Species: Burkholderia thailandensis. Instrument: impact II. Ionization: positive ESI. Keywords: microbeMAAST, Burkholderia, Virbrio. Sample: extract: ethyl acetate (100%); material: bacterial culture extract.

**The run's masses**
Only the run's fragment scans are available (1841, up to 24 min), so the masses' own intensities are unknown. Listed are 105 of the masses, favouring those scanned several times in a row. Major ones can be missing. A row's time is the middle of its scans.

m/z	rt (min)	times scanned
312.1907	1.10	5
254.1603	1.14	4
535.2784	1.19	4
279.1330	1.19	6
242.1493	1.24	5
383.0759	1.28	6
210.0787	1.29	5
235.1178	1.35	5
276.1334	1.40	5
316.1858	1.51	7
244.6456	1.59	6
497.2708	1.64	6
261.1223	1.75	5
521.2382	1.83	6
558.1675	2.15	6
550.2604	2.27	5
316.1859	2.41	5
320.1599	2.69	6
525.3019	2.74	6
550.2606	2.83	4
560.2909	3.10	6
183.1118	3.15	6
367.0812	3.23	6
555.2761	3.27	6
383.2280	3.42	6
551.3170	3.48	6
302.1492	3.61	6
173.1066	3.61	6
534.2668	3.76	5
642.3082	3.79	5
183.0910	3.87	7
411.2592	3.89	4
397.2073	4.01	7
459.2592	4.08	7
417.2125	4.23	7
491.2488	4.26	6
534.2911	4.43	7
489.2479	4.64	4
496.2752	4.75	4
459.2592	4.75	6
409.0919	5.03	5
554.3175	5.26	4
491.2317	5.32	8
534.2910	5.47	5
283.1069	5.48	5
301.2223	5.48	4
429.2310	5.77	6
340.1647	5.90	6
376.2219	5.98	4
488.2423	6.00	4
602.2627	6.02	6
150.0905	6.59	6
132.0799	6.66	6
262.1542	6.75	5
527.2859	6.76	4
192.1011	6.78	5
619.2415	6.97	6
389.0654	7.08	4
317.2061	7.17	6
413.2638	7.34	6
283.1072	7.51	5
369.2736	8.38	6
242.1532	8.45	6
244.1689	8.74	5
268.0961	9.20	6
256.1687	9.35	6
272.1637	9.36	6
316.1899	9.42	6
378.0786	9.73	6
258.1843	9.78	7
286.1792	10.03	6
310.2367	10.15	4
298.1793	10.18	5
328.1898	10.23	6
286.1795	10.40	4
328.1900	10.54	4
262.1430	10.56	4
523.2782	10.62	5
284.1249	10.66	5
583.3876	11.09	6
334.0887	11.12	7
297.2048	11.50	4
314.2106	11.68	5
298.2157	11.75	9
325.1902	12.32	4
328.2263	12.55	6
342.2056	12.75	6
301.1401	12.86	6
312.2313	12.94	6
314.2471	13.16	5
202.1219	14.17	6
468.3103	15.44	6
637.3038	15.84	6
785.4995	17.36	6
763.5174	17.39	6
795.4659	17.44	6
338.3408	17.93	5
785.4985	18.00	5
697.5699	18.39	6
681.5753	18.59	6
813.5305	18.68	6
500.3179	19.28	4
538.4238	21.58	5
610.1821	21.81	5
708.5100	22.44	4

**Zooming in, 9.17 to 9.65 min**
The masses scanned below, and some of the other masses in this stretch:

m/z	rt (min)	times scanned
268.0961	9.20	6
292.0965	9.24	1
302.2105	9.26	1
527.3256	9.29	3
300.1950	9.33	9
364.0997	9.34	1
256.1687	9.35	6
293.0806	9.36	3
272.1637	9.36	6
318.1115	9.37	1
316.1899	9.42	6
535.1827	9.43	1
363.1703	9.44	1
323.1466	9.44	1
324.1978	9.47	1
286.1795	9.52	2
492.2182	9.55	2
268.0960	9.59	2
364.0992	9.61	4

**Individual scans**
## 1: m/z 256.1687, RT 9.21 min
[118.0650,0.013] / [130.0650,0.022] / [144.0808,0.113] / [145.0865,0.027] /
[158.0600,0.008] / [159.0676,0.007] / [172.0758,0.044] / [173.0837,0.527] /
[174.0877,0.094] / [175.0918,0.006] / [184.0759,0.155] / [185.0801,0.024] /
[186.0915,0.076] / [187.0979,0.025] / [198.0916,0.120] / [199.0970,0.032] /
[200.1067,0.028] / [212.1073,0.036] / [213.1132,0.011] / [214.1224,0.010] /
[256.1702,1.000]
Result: Composition C17H22NO+; not identified further. Confidence 1.00. Likely class: Quinolines and derivatives.
Fragment ions:
- 130.0650 C9H8N+ (C8H14O lost)
- 144.0808 C10H10N+ (C7H12O lost)
- 172.0758 C11H10NO+ (C6H12 lost)
- 173.0837 C11H11NO+•
- 184.0759 C12H10NO+ (C5H12 lost)
- 186.0915 C12H12NO+ (C5H10 lost)
- 198.0916 C13H12NO+ (C4H10 lost)
- 200.1067 C13H14NO+ (C4H8 lost)
- 212.1073 C14H14NO+ (C3H8 lost)
- 256.1702 precursor

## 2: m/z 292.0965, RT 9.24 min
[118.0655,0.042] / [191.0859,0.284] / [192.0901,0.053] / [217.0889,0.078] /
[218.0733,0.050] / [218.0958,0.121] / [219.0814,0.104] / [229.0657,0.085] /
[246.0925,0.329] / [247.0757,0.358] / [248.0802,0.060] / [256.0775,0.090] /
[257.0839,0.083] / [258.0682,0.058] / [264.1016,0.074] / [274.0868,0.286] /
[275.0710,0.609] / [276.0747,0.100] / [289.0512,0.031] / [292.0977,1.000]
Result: C18H14NO3+; most likely C18H13NO3 as [M+H]+. No structure assigned.

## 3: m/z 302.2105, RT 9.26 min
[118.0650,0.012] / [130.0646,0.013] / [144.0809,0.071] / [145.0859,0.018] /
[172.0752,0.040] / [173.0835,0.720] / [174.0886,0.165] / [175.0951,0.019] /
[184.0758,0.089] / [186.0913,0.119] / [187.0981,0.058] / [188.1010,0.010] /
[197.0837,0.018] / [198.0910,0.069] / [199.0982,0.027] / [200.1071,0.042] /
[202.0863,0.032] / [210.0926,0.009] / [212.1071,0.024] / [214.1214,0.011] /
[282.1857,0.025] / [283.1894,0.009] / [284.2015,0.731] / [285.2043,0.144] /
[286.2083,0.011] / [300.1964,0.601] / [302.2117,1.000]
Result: C19H28NO2+; most likely C19H27NO2 as [M+H]+. No structure assigned. Confidence 1.00. Likely class: Quinolines and derivatives.
Fragment ions:
- 144.0809 C10H10N+ (C9H18O2 lost)
- 172.0752 C11H10NO+ (C8H18O lost)
- 173.0835 C11H11NO+•
- 186.0913 C12H12NO+ (C7H16O lost)
- 200.1071 C13H14NO+ (C6H14O lost)
- 202.0863 C12H12NO2+ (C7H16 lost)
- 284.2015 C19H26NO+ (H2O lost)
- 302.2117 precursor
Candidates for C19H27NO2 [M+H]+, with the chance of each:
- CCCCCCCCCc1c(C)c(O)c2ccccc2[n+]1[O-], p=26%
- Cc1c(CCCCCCCCCO)[nH]c2ccccc2c1=O (in silico), p=4%
- none of these, p=70%

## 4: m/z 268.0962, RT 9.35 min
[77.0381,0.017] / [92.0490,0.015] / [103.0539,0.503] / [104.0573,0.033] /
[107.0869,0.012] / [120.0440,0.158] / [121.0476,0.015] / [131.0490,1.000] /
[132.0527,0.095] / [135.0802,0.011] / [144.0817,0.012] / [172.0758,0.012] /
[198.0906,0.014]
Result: Composition C16H14NO3+; not identified further. Confidence 0.99. Likely class: Cinnamic acids and derivatives.
Fragment ions:
- 103.0539 C8H7+ (C8H7NO3 lost)
- 120.0440 C7H6NO+ (C9H8O2 lost)
- 131.0490 C9H7O+ (C7H7NO2 lost)

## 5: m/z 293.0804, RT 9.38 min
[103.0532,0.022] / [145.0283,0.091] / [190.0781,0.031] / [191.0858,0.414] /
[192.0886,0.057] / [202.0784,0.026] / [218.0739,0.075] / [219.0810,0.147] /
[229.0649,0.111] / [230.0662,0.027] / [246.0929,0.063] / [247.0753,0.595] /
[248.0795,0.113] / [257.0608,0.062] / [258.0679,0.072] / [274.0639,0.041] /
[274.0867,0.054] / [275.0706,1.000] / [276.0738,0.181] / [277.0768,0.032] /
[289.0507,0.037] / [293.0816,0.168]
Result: C18H13O4+; most likely C18H12O4 as [M+H]+. No structure assigned. Confidence 0.99.
Fragment ions:
- 145.0283 C9H5O2+ (C9H8O2 lost)
- 191.0858 C15H11+ (C3H2O4 lost)
- 219.0810 C16H11O+ (C2H2O3 lost)
- 229.0649 C17H9O+ (CH2O2 + H2O lost)
- 247.0753 C17H11O2+ (CH2O2 lost)
- 275.0706 C18H11O3+ (H2O lost)
- 293.0816 precursor
Candidates for C18H12O4 [M+H]+, with the chance of each:
- Polyporic acid, O=C1C(O)=C(c2ccccc2)C(=O)C(O)=C1c1ccccc1, p=24%
- triphenylene-1,2,3,4-tetrol, Oc1c(O)c(O)c2c3ccccc3c3ccccc3c2c1O, p=6%
- O=C1OC(O)c2cccc3ccc(-c4ccc(O)cc4)c1c23, p=4%
- none of these, p=66%

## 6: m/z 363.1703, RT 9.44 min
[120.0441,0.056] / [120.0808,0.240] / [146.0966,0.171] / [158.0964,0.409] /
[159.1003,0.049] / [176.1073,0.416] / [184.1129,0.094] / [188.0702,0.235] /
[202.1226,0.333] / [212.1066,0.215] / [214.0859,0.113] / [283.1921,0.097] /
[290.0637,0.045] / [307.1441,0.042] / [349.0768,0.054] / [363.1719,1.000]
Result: Small ions: 158.0964 C11H12N+, 146.0966 C10H12N+, 120.0808 C8H10N+. Possible markers: 120.0808 (phenylalanine immonium). Tentative formulas, best first: C22H23N2O3+, score 0.17. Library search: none.

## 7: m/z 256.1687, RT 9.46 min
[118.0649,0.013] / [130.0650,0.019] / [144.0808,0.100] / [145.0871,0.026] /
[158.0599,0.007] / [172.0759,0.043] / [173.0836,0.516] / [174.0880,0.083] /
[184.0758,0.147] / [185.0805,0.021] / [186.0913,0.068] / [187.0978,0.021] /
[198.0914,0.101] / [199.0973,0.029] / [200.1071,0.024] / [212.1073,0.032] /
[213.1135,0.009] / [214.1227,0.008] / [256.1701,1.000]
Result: Composition C17H22NO+; not identified further. Confidence 1.00. Likely class: Quinolines and derivatives.
Fragment ions:
- 144.0808 C10H10N+ (C7H12O lost)
- 172.0759 C11H10NO+ (C6H12 lost)
- 173.0836 C11H11NO+•
- 184.0758 C12H10NO+ (C5H12 lost)
- 186.0913 C12H12NO+ (C5H10 lost)
- 198.0914 C13H12NO+ (C4H10 lost)
- 200.1071 C13H14NO+ (C4H8 lost)
- 212.1073 C14H14NO+ (C3H8 lost)
- 256.1701 precursor

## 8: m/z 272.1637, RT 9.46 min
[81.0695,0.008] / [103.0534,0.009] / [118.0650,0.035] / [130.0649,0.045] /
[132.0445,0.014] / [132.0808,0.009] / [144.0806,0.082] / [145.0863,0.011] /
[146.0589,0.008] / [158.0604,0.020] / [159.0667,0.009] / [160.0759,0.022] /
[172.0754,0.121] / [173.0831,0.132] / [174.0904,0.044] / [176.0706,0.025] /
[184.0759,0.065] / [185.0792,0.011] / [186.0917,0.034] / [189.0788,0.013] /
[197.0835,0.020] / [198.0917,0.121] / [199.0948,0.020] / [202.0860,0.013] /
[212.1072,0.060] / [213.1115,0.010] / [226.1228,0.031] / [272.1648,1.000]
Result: HMHQ-N-oxide:db, C17H21NO2, [M+H]+, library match (level 2). SMILES CCCCC=CCc1c(C)c(O)c2ccccc2[n+]1[O-].
Fragment ions:
- 81.0695 C6H9+ (C11H13NO2 lost)
- 103.0534 C8H7+ (C9H15NO2 lost)
- 118.0650 C8H8N+ (C9H14O2 lost)
- 130.0649 C9H8N+ (C8H14O2 lost)
- 132.0445 C8H6NO+ (C9H16O lost)
- 132.0808 C9H10N+ (C8H12O2 lost)
- 144.0806 C10H10N+ (C7H12O2 lost)
- 146.0589 C9H8NO+ (C8H14O lost)
- 158.0604 C10H8NO+ (C7H14O lost)
- 160.0759 C10H10NO+ (C7H12O lost)
- 172.0754 C11H10NO+ (C6H12O lost)
- 173.0831 C11H11NO+•
- 174.0904 C11H12NO+ (C6H10O lost)
- 176.0706 C10H10NO2+ (*c1c(C)c(O)c2ccccc2[n+]1[O-])
- 184.0759 C12H10NO+ (C5H12O lost)
- 186.0917 C12H12NO+ (C5H10O lost)
- 197.0835 C13H11NO+•
- 198.0917 C13H12NO+ (C4H10O lost)
- 202.0860 C12H12NO2+ (C5H10 lost)
- 212.1072 C14H14NO+ (C3H8O lost)
- 226.1228 C15H16NO+ (C2H6O lost)
- 272.1648 precursor

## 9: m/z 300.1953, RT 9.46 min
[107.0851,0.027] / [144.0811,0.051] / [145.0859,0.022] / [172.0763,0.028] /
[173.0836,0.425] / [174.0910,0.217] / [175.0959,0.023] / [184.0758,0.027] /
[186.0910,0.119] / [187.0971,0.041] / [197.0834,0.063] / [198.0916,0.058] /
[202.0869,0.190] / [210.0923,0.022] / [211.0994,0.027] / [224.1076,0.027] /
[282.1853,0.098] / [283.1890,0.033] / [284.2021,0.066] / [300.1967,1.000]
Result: C19H26NO2+; most likely C19H25NO2 as [M+H]+. No structure assigned. Confidence 0.96. Likely class: Quinolines and derivatives.
Fragment ions:
- 107.0851 C8H11+ (C11H15NO2 lost)
- 144.0811 C10H10N+ (C9H16O2 lost)
- 172.0763 C11H10NO+ (C8H16O lost)
- 173.0836 C11H11NO+•
- 174.0910 C11H12NO+ (C8H14O lost)
- 184.0758 C12H10NO+ (C7H16O lost)
- 186.0910 C12H12NO+ (C7H14O lost)
- 197.0834 C13H11NO+•
- 198.0916 C13H12NO+ (C6H14O lost)
- 282.1853 C19H24NO+ (H2O lost)
- 300.1967 precursor
Candidates for C19H25NO2 [M+H]+, with the chance of each:
- CCCCCCC=CCc1c(C)c(O)c2ccccc2[n+]1[O-], p=15%
- 2-[(E)-1-hydroxynon-2-enyl]-3-methyl-1H-quinolin-4-one, CCCCCCC=CC(O)c1[nH]c2ccccc2c(=O)c1C, p=6%
- CCCCCCC1OC1Cc1[nH]c2ccccc2c(=O)c1C (in silico), p=3%
- CCCCCCCC(=O)Cc1[nH]c2ccccc2c(=O)c1C (in silico), p=3%
- none of these, p=73%

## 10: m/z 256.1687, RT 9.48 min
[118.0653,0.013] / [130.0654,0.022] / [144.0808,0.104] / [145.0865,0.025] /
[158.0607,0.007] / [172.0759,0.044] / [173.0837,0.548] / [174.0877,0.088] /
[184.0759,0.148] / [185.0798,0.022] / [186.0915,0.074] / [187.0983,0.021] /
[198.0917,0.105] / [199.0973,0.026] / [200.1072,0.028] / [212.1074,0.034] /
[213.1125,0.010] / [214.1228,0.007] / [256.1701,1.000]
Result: Composition C17H22NO+; not identified further. Confidence 1.00. Likely class: Quinolines and derivatives.
Fragment ions:
- 130.0654 C9H8N+ (C8H14O lost)
- 144.0808 C10H10N+ (C7H12O lost)
- 172.0759 C11H10NO+ (C6H12 lost)
- 173.0837 C11H11NO+•
- 184.0759 C12H10NO+ (C5H12 lost)
- 186.0915 C12H12NO+ (C5H10 lost)
- 198.0917 C13H12NO+ (C4H10 lost)
- 200.1072 C13H14NO+ (C4H8 lost)
- 212.1074 C14H14NO+ (C3H8 lost)
- 256.1701 precursor

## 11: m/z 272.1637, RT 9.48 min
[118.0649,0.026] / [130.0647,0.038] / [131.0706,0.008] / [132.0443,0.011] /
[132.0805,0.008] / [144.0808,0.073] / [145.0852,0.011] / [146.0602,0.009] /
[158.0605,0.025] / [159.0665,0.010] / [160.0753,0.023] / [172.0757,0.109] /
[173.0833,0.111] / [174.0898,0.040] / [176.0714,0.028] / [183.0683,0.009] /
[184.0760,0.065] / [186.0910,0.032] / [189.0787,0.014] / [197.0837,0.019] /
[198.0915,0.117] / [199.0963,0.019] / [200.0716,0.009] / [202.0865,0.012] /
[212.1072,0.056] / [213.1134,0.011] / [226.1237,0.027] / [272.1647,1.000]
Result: C17H21NO2, seen as [M+H]+. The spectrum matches HMHQ-N-oxide:db, CCCCC=CCc1c(C)c(O)c2ccccc2[n+]1[O-] (MSI level 2).
Fragment ions:
- 118.0649 C8H8N+ (C9H14O2 lost)
- 130.0647 C9H8N+ (C8H14O2 lost)
- 132.0443 C8H6NO+ (C9H16O lost)
- 132.0805 C9H10N+ (C8H12O2 lost)
- 144.0808 C10H10N+ (C7H12O2 lost)
- 146.0602 C9H8NO+ (C8H14O lost)
- 158.0605 C10H8NO+ (C7H14O lost)
- 160.0753 C10H10NO+ (C7H12O lost)
- 172.0757 C11H10NO+ (C6H12O lost)
- 173.0833 C11H11NO+•
- 184.0760 C12H10NO+ (C5H12O lost)
- 186.0910 C12H12NO+ (C5H10O lost)
- 189.0787 C11H11NO2+•
- 197.0837 C13H11NO+•
- 198.0915 C13H12NO+ (C4H10O lost)
- 202.0865 C12H12NO2+ (C5H10 lost)
- 212.1072 C14H14NO+ (C3H8O lost)
- 272.1647 precursor

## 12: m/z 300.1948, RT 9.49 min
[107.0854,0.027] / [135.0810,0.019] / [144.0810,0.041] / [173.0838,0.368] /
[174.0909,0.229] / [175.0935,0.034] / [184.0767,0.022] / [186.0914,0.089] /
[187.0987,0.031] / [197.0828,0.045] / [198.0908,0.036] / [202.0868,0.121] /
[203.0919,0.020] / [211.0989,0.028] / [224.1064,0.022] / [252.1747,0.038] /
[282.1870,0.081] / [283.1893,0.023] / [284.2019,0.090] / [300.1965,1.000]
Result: C19H26NO2+; most likely C19H25NO2 as [M+H]+. No structure assigned. Confidence 0.96. Likely class: Quinolines and derivatives.
Fragment ions:
- 107.0854 C8H11+ (C11H15NO2 lost)
- 135.0810 C9H11O+ (C10H15NO lost)
- 144.0810 C10H10N+ (C9H16O2 lost)
- 173.0838 C11H11NO+•
- 174.0909 C11H12NO+ (C8H14O lost)
- 186.0914 C12H12NO+ (C7H14O lost)
- 197.0828 C13H11NO+•
- 198.0908 C13H12NO+ (C6H14O lost)
- 202.0868 C12H12NO2+ (C7H14 lost)
- 252.1747 C18H22N+ (CH4O2 lost)
- 300.1965 precursor
Candidates for C19H25NO2 [M+H]+, with the chance of each:
- CCCCCCC=CCc1c(C)c(O)c2ccccc2[n+]1[O-], p=15%
- 2-[(E)-1-hydroxynon-2-enyl]-3-methyl-1H-quinolin-4-one, CCCCCCC=CC(O)c1[nH]c2ccccc2c(=O)c1C, p=6%
- CCCCCCC1OC1Cc1[nH]c2ccccc2c(=O)c1C (in silico), p=3%
- CCCCCCCC(=O)Cc1[nH]c2ccccc2c(=O)c1C (in silico), p=3%
- none of these, p=73%

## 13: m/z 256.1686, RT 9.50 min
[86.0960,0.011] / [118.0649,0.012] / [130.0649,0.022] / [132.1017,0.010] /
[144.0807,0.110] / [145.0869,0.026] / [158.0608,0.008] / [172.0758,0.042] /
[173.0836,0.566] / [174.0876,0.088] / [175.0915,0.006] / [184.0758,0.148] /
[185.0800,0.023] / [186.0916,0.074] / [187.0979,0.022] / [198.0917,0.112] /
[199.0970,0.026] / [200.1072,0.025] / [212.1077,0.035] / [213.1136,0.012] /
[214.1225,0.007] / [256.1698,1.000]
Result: Composition C17H22NO+; not identified further. Confidence 1.00. Likely class: Quinolines and derivatives.
Fragment ions:
- 144.0807 C10H10N+ (C7H12O lost)
- 172.0758 C11H10NO+ (C6H12 lost)
- 173.0836 C11H11NO+•
- 184.0758 C12H10NO+ (C5H12 lost)
- 186.0916 C12H12NO+ (C5H10 lost)
- 198.0917 C13H12NO+ (C4H10 lost)
- 200.1072 C13H14NO+ (C4H8 lost)
- 256.1698 precursor

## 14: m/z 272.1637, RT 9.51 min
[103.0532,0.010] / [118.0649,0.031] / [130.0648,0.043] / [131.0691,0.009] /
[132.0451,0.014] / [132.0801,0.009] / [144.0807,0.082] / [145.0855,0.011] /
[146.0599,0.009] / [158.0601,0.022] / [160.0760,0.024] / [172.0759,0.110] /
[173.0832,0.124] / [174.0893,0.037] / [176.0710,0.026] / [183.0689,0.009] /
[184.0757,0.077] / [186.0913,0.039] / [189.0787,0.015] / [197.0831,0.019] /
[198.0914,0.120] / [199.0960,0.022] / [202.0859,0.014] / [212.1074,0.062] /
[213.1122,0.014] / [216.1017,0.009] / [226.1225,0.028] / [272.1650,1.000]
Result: HMHQ-N-oxide:db, C17H21NO2, [M+H]+, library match (level 2). SMILES CCCCC=CCc1c(C)c(O)c2ccccc2[n+]1[O-].
Fragment ions:
- 103.0532 C8H7+ (C9H15NO2 lost)
- 118.0649 C8H8N+ (C9H14O2 lost)
- 130.0648 C9H8N+ (C8H14O2 lost)
- 132.0451 C8H6NO+ (C9H16O lost)
- 132.0801 C9H10N+ (C8H12O2 lost)
- 144.0807 C10H10N+ (C7H12O2 lost)
- 146.0599 C9H8NO+ (C8H14O lost)
- 158.0601 C10H8NO+ (C7H14O lost)
- 160.0760 C10H10NO+ (C7H12O lost)
- 172.0759 C11H10NO+ (C6H12O lost)
- 173.0832 C11H11NO+•
- 176.0710 C10H10NO2+ (*c1c(C)c(O)c2ccccc2[n+]1[O-])
- 184.0757 C12H10NO+ (C5H12O lost)
- 186.0913 C12H12NO+ (C5H10O lost)
- 189.0787 C11H11NO2+•
- 197.0831 C13H11NO+•
- 198.0914 C13H12NO+ (C4H10O lost)
- 202.0859 C12H12NO2+ (C5H10 lost)
- 212.1074 C14H14NO+ (C3H8O lost)
- 216.1017 C13H14NO2+ (*C=CCc1c(C)c(O)c2ccccc2[n+]1[O-])
- 226.1225 C15H16NO+ (C2H6O lost)
- 272.1650 precursor

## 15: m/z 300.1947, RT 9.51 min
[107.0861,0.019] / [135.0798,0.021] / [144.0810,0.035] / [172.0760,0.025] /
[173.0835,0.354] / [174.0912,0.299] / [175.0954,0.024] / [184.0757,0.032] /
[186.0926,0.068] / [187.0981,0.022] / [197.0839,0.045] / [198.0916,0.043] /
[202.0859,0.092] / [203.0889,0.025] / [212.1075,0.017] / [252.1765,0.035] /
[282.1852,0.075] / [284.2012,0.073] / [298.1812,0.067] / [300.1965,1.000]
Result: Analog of HMHQ (CCCCCCCc1[nH]c2ccccc2c(=O)c1C); mass difference +42.0106, +C2H2O. That gives C19H25NO2 ([M+H]+). The formula is firmer than the structure.
Fragment ions:
- 144.0810 C10H10N+ (C9H16O2 lost)
- 172.0760 C11H10NO+ (C8H16O lost)
- 173.0835 C11H11NO+•
- 174.0912 C11H12NO+ (C8H14O lost)
- 184.0757 C12H10NO+ (C7H16O lost)
- 202.0859 C12H12NO2+ (C7H14 lost)
- 300.1965 precursor

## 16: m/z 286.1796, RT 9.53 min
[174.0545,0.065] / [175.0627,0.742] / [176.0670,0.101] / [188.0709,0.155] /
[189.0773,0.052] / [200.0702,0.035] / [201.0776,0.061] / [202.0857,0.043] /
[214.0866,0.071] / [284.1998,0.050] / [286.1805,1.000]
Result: C18H24NO2+; most likely C18H23NO2 as [M+H]+. No structure assigned. Confidence 0.84. Likely class: Quinolines and derivatives.
Fragment ions:
- 174.0545 C10H8NO2+ (C8H16 lost)
- 175.0627 C10H9NO2+•
- 188.0709 C11H10NO2+ (C7H14 lost)
- 200.0702 C12H10NO2+ (C6H14 lost)
- 202.0857 C12H12NO2+ (C6H12 lost)
- 214.0866 C13H12NO2+ (C5H12 lost)
- 286.1805 precursor

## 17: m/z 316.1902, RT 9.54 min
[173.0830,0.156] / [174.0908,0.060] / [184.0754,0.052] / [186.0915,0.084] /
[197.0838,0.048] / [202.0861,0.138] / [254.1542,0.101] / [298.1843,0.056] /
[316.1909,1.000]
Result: C19H26NO3+ fits the precursor's mass; [M+H]+ of C19H25NO3. Structure not assigned.
Fragment ions:
- 173.0830 C11H11NO+•
- 174.0908 C11H12NO+ (C8H14O2 lost)
- 184.0754 C12H10NO+ (C7H16O2 lost)
- 186.0915 C12H12NO+ (C7H14O2 lost)
- 197.0838 C13H11NO+•
- 202.0861 C12H12NO2+ (C7H14O lost)
- 254.1542 C17H20NO+ (C2H6O2 lost)
- 316.1909 precursor

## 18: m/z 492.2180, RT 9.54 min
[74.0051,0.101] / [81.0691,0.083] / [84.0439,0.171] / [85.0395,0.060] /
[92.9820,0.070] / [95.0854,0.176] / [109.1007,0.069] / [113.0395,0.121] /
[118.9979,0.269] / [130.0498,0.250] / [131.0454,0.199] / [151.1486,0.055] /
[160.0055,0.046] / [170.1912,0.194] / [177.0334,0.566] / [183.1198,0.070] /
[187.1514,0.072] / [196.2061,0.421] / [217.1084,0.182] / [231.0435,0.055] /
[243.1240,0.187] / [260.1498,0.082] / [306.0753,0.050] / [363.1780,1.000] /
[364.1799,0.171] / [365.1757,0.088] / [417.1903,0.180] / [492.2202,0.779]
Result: Small ions: 130.0498 C5H8NO3+, 109.1007 C8H13+, 95.0854 C7H11+, 85.0395 C3H5N2O+, 84.0439 C4H6NO+, 81.0691 C6H9+. Possible markers: 84.0439 (glutamate or glutamine fragment). Tentative formulas, best first: C21H38N3O6S2+, score 0.23. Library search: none.

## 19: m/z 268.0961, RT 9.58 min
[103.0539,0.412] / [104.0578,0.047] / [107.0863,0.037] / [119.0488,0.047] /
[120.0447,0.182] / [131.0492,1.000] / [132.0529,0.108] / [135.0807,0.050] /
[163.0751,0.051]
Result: Composition C16H14NO3+; not identified further. Confidence 0.99. Likely class: Cinnamic acids and derivatives.
Fragment ions:
- 103.0539 C8H7+ (C8H7NO3 lost)
- 119.0488 C8H7O+ (C8H7NO2 lost)
- 120.0447 C7H6NO+ (C9H8O2 lost)
- 131.0492 C9H7O+ (C7H7NO2 lost)
- 163.0751 C10H11O2+ (C6H3NO lost)

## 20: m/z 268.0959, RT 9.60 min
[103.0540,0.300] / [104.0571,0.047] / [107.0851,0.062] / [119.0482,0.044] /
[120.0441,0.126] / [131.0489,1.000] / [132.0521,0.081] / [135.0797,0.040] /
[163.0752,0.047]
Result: Composition C16H14NO3+; not identified further. Confidence 0.99. Likely class: Cinnamic acids and derivatives.
Fragment ions:
- 103.0540 C8H7+ (C8H7NO3 lost)
- 119.0482 C8H7O+ (C8H7NO2 lost)
- 120.0441 C7H6NO+ (C9H8O2 lost)
- 131.0489 C9H7O+ (C7H7NO2 lost)
- 163.0752 C10H11O2+ (C6H3NO lost)

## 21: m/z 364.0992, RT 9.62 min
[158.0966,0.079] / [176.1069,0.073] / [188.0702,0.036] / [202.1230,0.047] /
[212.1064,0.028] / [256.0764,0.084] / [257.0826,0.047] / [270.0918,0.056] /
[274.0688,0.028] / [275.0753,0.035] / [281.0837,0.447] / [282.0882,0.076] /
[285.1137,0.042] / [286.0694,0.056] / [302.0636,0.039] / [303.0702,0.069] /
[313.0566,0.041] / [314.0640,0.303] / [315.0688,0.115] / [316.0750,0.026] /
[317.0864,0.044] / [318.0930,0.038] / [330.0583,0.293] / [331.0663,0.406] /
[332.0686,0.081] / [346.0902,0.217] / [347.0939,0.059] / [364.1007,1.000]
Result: C21H18NO3S+; most likely C21H17NO3S as [M+H]+. No structure assigned. Confidence 0.77.
Fragment ions:
- 158.0966 C11H12N+
- 188.0702 C11H10NO2+ (C10H8OS lost)
- 212.1064 C14H14NO+ (C7H4O2S lost)
- 257.0826 C18H11NO+•
- 270.0918 C19H12NO+ (C2H6O2S lost)
- 274.0688 C18H12NS+ (C3H6O3 lost)
- 281.0837 C20H11NO+•
- 302.0636 C19H12NOS+ (C2H6O2 lost)
- 303.0702 C19H13NOS+•
- 314.0640 C20H12NOS+
- 318.0930 C20H16NOS+ (CH2O2 lost)
- 330.0583 C20H12NO2S+
- 331.0663 C20H13NO2S+•
- 346.0902 C21H16NO2S+ (H2O lost)
- 364.1007 precursor

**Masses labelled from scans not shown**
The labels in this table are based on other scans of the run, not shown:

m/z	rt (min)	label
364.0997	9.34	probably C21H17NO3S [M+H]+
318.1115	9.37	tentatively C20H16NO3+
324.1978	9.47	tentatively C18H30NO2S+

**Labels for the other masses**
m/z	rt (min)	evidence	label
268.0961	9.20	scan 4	C16H14NO3+
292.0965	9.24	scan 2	probably C18H13NO3 [M+H]+
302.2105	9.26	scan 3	probably C19H27NO2 [M+H]+
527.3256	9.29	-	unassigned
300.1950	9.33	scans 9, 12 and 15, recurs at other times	probably C19H25NO2 [M+H]+ (perhaps background, or a peak's tail)
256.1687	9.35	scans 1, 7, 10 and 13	C17H22NO+
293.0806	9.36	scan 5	probably C18H12O4 [M+H]+
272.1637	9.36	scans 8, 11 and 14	putatively HMHQ-N-oxide:db, C17H21NO2 [M+H]+
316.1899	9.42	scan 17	probably C19H25NO3 [M+H]+
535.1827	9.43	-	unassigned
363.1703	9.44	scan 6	unassigned
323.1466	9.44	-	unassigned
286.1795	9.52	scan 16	probably C18H23NO2 [M+H]+
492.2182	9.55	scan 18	unassigned
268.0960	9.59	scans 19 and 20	C16H14NO3+
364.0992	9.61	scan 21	probably C21H17NO3S [M+H]+